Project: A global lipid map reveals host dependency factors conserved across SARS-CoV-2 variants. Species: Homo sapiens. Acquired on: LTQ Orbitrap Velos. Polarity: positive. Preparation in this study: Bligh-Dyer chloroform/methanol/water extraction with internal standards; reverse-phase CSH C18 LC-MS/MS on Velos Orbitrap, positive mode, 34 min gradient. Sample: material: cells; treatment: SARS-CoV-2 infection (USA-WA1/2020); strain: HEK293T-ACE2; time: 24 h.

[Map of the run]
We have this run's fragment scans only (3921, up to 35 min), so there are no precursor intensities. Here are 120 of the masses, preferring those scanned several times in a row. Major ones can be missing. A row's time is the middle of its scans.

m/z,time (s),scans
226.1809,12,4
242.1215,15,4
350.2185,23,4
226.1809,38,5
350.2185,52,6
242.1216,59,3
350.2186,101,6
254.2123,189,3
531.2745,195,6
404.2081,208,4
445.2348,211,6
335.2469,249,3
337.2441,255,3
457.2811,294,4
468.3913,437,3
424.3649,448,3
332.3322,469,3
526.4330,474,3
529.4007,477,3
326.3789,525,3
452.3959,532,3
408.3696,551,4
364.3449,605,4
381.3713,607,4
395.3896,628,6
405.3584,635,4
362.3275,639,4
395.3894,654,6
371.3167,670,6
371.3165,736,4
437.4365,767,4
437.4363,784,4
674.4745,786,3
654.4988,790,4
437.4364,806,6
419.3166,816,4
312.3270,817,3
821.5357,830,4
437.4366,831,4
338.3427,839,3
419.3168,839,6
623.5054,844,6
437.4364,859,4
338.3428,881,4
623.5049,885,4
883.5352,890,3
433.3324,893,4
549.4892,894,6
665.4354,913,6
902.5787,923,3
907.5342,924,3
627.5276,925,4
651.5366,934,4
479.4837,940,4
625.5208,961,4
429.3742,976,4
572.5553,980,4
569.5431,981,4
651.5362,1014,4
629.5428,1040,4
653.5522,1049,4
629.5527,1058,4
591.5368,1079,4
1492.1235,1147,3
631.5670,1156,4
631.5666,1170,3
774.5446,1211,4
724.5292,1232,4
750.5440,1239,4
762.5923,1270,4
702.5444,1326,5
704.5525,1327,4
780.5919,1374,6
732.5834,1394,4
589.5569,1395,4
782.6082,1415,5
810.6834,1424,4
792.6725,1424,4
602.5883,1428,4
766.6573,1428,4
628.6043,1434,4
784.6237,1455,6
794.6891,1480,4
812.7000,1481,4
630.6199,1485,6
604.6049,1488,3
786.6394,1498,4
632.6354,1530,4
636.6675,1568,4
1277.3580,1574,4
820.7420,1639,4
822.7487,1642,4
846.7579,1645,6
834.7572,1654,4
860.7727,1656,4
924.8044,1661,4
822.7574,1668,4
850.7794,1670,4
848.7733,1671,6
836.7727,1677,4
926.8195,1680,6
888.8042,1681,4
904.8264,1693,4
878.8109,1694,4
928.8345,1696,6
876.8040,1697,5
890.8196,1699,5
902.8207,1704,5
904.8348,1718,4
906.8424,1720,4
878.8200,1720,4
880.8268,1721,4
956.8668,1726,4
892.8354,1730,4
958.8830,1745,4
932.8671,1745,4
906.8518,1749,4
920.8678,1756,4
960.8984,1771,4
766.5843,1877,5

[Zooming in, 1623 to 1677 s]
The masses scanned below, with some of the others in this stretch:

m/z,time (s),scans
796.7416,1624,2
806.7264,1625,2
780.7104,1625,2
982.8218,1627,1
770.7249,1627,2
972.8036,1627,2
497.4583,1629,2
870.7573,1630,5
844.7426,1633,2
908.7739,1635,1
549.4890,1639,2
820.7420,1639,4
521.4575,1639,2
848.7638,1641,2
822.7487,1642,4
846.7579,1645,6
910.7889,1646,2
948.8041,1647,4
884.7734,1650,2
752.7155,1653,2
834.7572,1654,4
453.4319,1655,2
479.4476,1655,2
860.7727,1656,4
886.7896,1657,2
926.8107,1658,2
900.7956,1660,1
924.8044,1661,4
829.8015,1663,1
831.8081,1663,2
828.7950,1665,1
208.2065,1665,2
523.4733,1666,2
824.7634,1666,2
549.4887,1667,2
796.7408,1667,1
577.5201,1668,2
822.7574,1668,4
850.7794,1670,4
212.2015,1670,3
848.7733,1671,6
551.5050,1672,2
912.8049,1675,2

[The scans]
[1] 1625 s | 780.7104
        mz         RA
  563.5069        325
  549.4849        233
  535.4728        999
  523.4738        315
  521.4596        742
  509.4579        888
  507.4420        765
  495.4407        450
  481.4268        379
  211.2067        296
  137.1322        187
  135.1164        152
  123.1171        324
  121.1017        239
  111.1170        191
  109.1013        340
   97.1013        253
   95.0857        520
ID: Lipid: TG 45:1 (C48H90O6, [M+NH4]+).
Annotated peaks: 563.5069: C36H67O4+; 535.4728: C34H63O4+; 523.4738: C33H63O4+; 521.4596: C33H61O4+; 509.4579: C32H61O4+; 507.4420: C32H59O4+; 495.4407: C31H59O4+; 481.4268: C30H57O4+; 211.2067: C14H27O+; 137.1322: C10H17+; 135.1164: C10H15+; 123.1171: C9H15+; 121.1017: C9H13+; 111.1170: C8H15+; 109.1013: C8H13+; 97.1013: C7H13+; 95.0857: C7H11+

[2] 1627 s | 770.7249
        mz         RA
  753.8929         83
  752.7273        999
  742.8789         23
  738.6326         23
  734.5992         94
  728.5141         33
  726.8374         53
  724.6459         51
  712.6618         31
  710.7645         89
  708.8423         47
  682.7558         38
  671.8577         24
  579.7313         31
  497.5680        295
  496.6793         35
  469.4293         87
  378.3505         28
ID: Best ion formula, uncertain: C47H96NO6+. This ion alone may not settle the call.

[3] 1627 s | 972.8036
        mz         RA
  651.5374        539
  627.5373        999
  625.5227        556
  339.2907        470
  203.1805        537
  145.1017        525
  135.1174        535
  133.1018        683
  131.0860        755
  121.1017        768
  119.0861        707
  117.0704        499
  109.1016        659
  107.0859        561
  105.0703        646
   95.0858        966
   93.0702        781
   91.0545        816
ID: [M+NH4]+ of TG 60:10, C63H102O6 (rule-based lipid annotation).
Annotated peaks: 651.5374: C43H71O4+; 627.5373: C41H71O4+; 625.5227: C41H69O4+; 339.2907: C21H39O3+; 203.1805: C15H23+; 145.1017: C11H13+; 135.1174: C10H15+; 133.1018: C10H13+; 131.0860: C10H11+; 121.1017: C9H13+; 119.0861: C9H11+; 117.0704: C9H9+; 109.1016: C8H13+; 107.0859: C8H11+; 105.0703: C8H9+; 95.0858: C7H11+; 93.0702: C7H9+; 91.0545: C7H7+

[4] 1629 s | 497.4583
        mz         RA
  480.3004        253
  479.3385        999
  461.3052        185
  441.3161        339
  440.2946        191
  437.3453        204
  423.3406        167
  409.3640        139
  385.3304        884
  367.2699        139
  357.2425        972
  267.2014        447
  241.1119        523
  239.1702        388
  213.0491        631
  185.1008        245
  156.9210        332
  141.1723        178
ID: Best ion formula, uncertain: C31H61O4+. A better scan would help confirm this. Much of the strong signal is not assigned to this ion.

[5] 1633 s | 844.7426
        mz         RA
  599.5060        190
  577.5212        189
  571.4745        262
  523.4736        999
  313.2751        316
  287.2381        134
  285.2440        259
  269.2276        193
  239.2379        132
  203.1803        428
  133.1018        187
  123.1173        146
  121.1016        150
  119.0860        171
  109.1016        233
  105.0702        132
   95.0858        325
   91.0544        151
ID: [M+NH4]+ of TG 50:4, C53H94O6 (rule-based lipid annotation).
Annotated peaks: 599.5060: C39H67O4+; 577.5212: C37H69O4+; 571.4745: C37H63O4+; 523.4736: C33H63O4+; 313.2751: C19H37O3+; 287.2381: C20H31O+; 285.2440: C17H33O3+; 269.2276: C20H29+; 239.2379: C16H31O+; 203.1803: C15H23+; 133.1018: C10H13+; 123.1173: C9H15+; 121.1016: C9H13+; 119.0860: C9H11+; 109.1016: C8H13+; 105.0702: C8H9+; 95.0858: C7H11+; 91.0544: C7H7+

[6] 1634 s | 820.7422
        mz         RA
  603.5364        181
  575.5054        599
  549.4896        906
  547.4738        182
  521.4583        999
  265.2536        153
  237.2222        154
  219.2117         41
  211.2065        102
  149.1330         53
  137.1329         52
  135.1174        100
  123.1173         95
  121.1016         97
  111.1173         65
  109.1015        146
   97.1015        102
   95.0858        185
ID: Level 3: TG 48:2 | C51H94O6 | [M+NH4]+.
Annotated peaks: 603.5364: C39H71O4+; 575.5054: C37H67O4+; 549.4896: C35H65O4+; 547.4738: C35H63O4+; 521.4583: C33H61O4+; 265.2536: C18H33O+; 237.2222: C16H29O+; 219.2117: C16H27+; 211.2065: C14H27O+; 149.1330: C11H17+; 137.1329: C10H17+; 135.1174: C10H15+; 123.1173: C9H15+; 121.1016: C9H13+; 111.1173: C8H15+; 109.1015: C8H13+; 97.1015: C7H13+; 95.0858: C7H11+

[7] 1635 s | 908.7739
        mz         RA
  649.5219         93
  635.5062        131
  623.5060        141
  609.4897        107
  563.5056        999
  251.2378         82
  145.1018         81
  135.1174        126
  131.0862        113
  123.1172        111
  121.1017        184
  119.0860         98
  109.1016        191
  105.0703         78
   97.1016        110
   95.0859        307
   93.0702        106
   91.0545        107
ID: Level 3: TG 55:7 | C58H98O6 | [M+NH4]+.
Annotated peaks: 649.5219: C43H69O4+; 635.5062: C42H67O4+; 623.5060: C41H67O4+; 609.4897: C40H65O4+; 563.5056: C36H67O4+; 251.2378: C17H31O+; 145.1018: C11H13+; 135.1174: C10H15+; 131.0862: C10H11+; 123.1172: C9H15+; 121.1017: C9H13+; 119.0860: C9H11+; 109.1016: C8H13+; 105.0703: C8H9+; 97.1016: C7H13+; 95.0859: C7H11+; 93.0702: C7H9+; 91.0545: C7H7+

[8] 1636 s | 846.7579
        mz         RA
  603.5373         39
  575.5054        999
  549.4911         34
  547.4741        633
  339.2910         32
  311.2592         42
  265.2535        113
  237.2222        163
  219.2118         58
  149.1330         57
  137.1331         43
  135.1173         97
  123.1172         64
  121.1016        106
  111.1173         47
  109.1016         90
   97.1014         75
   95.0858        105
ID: [M+NH4]+ of TG 50:3, C53H96O6 (rule-based lipid annotation).
Annotated peaks: 575.5054: C37H67O4+; 547.4741: C35H63O4+; 311.2592: C19H35O3+; 265.2535: C18H33O+; 237.2222: C16H29O+; 219.2118: C16H27+; 149.1330: C11H17+; 137.1331: C10H17+; 135.1173: C10H15+; 123.1172: C9H15+; 121.1016: C9H13+; 111.1173: C8H15+; 109.1016: C8H13+; 97.1014: C7H13+; 95.0858: C7H11+

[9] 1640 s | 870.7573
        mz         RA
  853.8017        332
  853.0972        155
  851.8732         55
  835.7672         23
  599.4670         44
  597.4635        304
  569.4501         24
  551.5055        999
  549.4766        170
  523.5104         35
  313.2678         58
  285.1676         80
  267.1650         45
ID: Best ion formula, uncertain: C55H100NO6+.
Annotated peaks: 551.5055: C35H67O4+; 549.4766: C34H63NO4+•

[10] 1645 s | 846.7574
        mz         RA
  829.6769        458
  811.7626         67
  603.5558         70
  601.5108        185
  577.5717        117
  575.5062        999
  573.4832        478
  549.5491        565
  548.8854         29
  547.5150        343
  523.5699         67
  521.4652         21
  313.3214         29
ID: The ion is C53H100NO6+.
Annotated peaks: 603.5558: C36H75O6+; 601.5108: C38H67NO4+•; 575.5062: C37H67O4+

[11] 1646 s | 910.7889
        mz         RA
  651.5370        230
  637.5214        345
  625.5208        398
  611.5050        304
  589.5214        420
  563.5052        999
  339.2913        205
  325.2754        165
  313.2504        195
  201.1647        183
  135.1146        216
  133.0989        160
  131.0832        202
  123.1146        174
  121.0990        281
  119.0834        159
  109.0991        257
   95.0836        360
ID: [M+NH4]+ of TG 55:6, C58H100O6 (rule-based lipid annotation).
Annotated peaks: 651.5370: C43H71O4+; 637.5214: C42H69O4+; 625.5208: C41H69O4+; 611.5050: C40H67O4+; 589.5214: C38H69O4+; 563.5052: C36H67O4+; 339.2913: C21H39O3+; 325.2754: C20H37O3+; 201.1647: C15H21+

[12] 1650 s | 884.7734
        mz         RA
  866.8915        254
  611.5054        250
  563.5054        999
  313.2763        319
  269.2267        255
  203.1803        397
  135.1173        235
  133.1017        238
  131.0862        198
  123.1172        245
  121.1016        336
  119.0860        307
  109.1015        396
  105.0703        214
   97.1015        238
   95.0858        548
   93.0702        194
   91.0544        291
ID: The ion is C56H102NO6+.
Annotated peaks: 611.5054: C40H67O4+; 563.5054: C36H67O4+; 313.2763: C22H35N+•; 269.2267: C20H29+; 203.1803: C15H23+; 135.1173: C10H15+; 133.1017: C10H13+; 131.0862: C10H11+; 123.1172: C9H15+; 121.1016: C9H13+; 119.0860: C9H11+; 109.1015: C8H13+; 105.0703: C8H9+; 97.1015: C7H13+; 95.0858: C7H11+; 93.0702: C7H9+; 91.0544: C7H7+

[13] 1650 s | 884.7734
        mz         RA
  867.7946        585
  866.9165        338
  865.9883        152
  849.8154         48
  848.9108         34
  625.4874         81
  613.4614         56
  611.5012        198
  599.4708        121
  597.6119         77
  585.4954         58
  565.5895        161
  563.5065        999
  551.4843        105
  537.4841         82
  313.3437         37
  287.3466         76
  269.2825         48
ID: Likely formula C56H98O6 ([M+NH4]+, ion C56H102NO6+).

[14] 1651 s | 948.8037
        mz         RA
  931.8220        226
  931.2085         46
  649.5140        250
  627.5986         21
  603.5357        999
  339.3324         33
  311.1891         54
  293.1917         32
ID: Likely formula C61H102O6 ([M+NH4]+, ion C61H106NO6+).
Annotated peaks: 603.5357: C39H71O4+

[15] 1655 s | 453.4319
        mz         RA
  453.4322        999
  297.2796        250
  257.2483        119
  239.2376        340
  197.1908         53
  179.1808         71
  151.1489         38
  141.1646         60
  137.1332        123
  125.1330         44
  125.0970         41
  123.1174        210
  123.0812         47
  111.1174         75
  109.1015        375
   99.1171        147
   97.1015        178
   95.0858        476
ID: Formula only (level 4): C29H56O3, [M+H]+.
Annotated peaks: 453.4322: C29H57O3+ precursor; 297.2796: C19H37O2+; 257.2483: C16H33O2+; 239.2376: C16H31O+; 197.1908: C13H25O+; 179.1808: C13H23+; 151.1489: C11H19+; 141.1646: C10H21+; 137.1332: C10H17+; 125.1330: C9H17+; 125.0970: C8H13O+; 123.1174: C9H15+; 123.0812: C8H11O+; 111.1174: C8H15+; 109.1015: C8H13+; 99.1171: C7H15+; 97.1015: C7H13+; 95.0858: C7H11+

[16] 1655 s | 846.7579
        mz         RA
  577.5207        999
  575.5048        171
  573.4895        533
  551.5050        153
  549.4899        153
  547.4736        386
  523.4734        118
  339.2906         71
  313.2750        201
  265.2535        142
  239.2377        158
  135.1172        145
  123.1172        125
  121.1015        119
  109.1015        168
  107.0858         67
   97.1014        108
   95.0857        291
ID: triacylglycerol; TG 50:3; C53H96O6; [M+NH4]+.
Annotated peaks: 577.5207: C37H69O4+; 575.5048: C37H67O4+; 573.4895: C37H65O4+; 551.5050: C35H67O4+; 549.4899: C35H65O4+; 547.4736: C35H63O4+; 523.4734: C33H63O4+; 339.2906: C21H39O3+; 313.2750: C19H37O3+; 265.2535: C18H33O+; 239.2377: C16H31O+; 135.1172: C10H15+; 123.1172: C9H15+; 121.1015: C9H13+; 109.1015: C8H13+; 107.0858: C8H11+; 97.1014: C7H13+; 95.0857: C7H11+

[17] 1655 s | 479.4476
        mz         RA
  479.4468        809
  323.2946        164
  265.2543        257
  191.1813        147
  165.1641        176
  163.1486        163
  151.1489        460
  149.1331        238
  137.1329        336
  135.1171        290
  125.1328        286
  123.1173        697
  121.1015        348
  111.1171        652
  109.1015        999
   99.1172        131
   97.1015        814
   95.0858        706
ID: Best ion formula, uncertain: C31H59O3+.
Annotated peaks: 479.4468: C31H59O3+ precursor; 323.2946: C21H39O2+; 265.2543: C18H33O+; 165.1641: C12H21+; 163.1486: C12H19+; 151.1489: C11H19+; 149.1331: C11H17+; 137.1329: C10H17+; 135.1171: C10H15+; 125.1328: C9H17+; 123.1173: C9H15+; 121.1015: C9H13+; 111.1171: C8H15+; 109.1015: C8H13+; 99.1172: C7H15+; 97.1015: C7H13+; 95.0858: C7H11+

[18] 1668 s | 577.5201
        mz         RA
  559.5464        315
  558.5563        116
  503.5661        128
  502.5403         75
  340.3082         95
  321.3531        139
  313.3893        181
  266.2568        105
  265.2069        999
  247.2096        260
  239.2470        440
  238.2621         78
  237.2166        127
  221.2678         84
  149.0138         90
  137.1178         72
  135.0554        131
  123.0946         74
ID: The ion is C37H69O4+. A better scan would help confirm this. Much of the strong signal is not assigned to this ion.

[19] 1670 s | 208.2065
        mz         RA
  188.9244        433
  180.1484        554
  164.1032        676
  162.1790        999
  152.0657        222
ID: The ion is C14H26N+. Much of the strong signal is not assigned to this ion.

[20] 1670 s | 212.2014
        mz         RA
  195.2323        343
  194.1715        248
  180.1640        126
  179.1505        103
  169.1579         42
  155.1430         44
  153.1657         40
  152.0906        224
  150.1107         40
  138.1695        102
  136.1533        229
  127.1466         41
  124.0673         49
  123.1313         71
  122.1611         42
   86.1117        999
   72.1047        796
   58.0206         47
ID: The ion is C13H26NO+. A better scan would help confirm this. Much of the strong signal is not assigned to this ion.

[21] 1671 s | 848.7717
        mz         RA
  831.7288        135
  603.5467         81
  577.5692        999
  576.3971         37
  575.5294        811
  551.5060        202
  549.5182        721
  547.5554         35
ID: Best ion formula, uncertain: C53H102NO6+.

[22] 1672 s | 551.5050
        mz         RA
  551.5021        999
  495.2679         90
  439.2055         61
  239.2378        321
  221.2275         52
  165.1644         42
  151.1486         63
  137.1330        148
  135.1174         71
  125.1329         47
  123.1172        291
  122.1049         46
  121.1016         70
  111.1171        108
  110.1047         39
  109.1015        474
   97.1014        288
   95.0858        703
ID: The ion is C35H67O4+.
Annotated peaks: 551.5021: C35H67O4+ precursor; 239.2378: C16H31O+; 221.2275: C16H29+; 165.1644: C12H21+; 151.1486: C11H19+; 137.1330: C10H17+; 135.1174: C10H15+; 125.1329: C9H17+; 123.1172: C9H15+; 121.1016: C9H13+; 111.1171: C8H15+; 109.1015: C8H13+; 97.1014: C7H13+; 95.0858: C7H11+

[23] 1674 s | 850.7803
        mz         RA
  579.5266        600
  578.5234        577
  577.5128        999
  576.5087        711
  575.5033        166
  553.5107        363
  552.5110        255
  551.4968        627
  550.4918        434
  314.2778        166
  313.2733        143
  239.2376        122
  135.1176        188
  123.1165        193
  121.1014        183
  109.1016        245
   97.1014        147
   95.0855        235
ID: Best ion formula, uncertain: C53H102NO6+. The selected precursor is its M+2 isotope peak.

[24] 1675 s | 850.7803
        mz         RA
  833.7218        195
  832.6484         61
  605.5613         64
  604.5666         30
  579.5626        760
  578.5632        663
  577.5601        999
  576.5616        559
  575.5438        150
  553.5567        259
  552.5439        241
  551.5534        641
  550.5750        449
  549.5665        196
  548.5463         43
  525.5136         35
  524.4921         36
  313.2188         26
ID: Best ion formula, uncertain: C53H102NO6+. The selected precursor is its M+2 isotope peak.

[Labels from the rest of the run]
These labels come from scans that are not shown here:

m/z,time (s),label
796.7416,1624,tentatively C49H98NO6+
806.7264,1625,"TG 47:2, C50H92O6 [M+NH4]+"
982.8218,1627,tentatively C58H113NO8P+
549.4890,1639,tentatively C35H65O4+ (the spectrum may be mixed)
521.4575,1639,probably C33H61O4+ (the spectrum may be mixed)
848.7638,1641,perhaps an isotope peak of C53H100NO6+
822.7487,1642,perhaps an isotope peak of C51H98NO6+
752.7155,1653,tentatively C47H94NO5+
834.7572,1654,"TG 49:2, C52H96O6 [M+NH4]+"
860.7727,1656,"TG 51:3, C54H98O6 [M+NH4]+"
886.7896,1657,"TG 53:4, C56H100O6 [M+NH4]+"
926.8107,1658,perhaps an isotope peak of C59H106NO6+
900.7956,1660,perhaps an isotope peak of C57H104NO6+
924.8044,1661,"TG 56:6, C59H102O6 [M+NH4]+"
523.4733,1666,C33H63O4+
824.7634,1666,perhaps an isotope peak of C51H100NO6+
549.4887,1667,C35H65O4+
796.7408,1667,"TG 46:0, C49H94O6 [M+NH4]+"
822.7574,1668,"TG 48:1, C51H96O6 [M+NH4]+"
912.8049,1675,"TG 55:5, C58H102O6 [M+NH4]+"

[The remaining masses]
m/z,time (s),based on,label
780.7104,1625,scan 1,"TG 45:1, C48H90O6 [M+NH4]+"
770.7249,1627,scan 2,tentatively C47H96NO6+
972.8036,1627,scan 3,"TG 60:10, C63H102O6 [M+NH4]+"
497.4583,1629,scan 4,tentatively C31H61O4+ (the spectrum may be mixed)
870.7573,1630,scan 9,tentatively C55H100NO6+
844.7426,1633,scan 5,"TG 50:4, C53H94O6 [M+NH4]+"
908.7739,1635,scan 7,"TG 55:7, C58H98O6 [M+NH4]+"
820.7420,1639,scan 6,"TG 48:2, C51H94O6 [M+NH4]+"
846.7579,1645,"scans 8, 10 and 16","TG 50:3, C53H96O6 [M+NH4]+"
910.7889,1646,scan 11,"TG 55:6, C58H100O6 [M+NH4]+"
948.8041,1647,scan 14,probably C61H102O6 [M+NH4]+
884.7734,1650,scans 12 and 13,probably C56H98O6 [M+NH4]+
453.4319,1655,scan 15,probably C29H56O3 [M+H]+
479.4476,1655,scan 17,tentatively C31H59O3+
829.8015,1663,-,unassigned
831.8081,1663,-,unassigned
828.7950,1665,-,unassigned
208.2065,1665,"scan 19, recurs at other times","probably C14H26N+ (the spectrum may be mixed) (perhaps background, or a peak's tail)"
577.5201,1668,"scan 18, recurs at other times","probably C37H69O4+ (the spectrum may be mixed) (perhaps background, or a peak's tail)"
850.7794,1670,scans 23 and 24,perhaps an isotope peak of C53H102NO6+
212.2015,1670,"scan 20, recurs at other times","probably C13H26NO+ (the spectrum may be mixed) (perhaps background, or a peak's tail)"
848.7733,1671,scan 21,tentatively C53H102NO6+
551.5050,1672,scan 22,C35H67O4+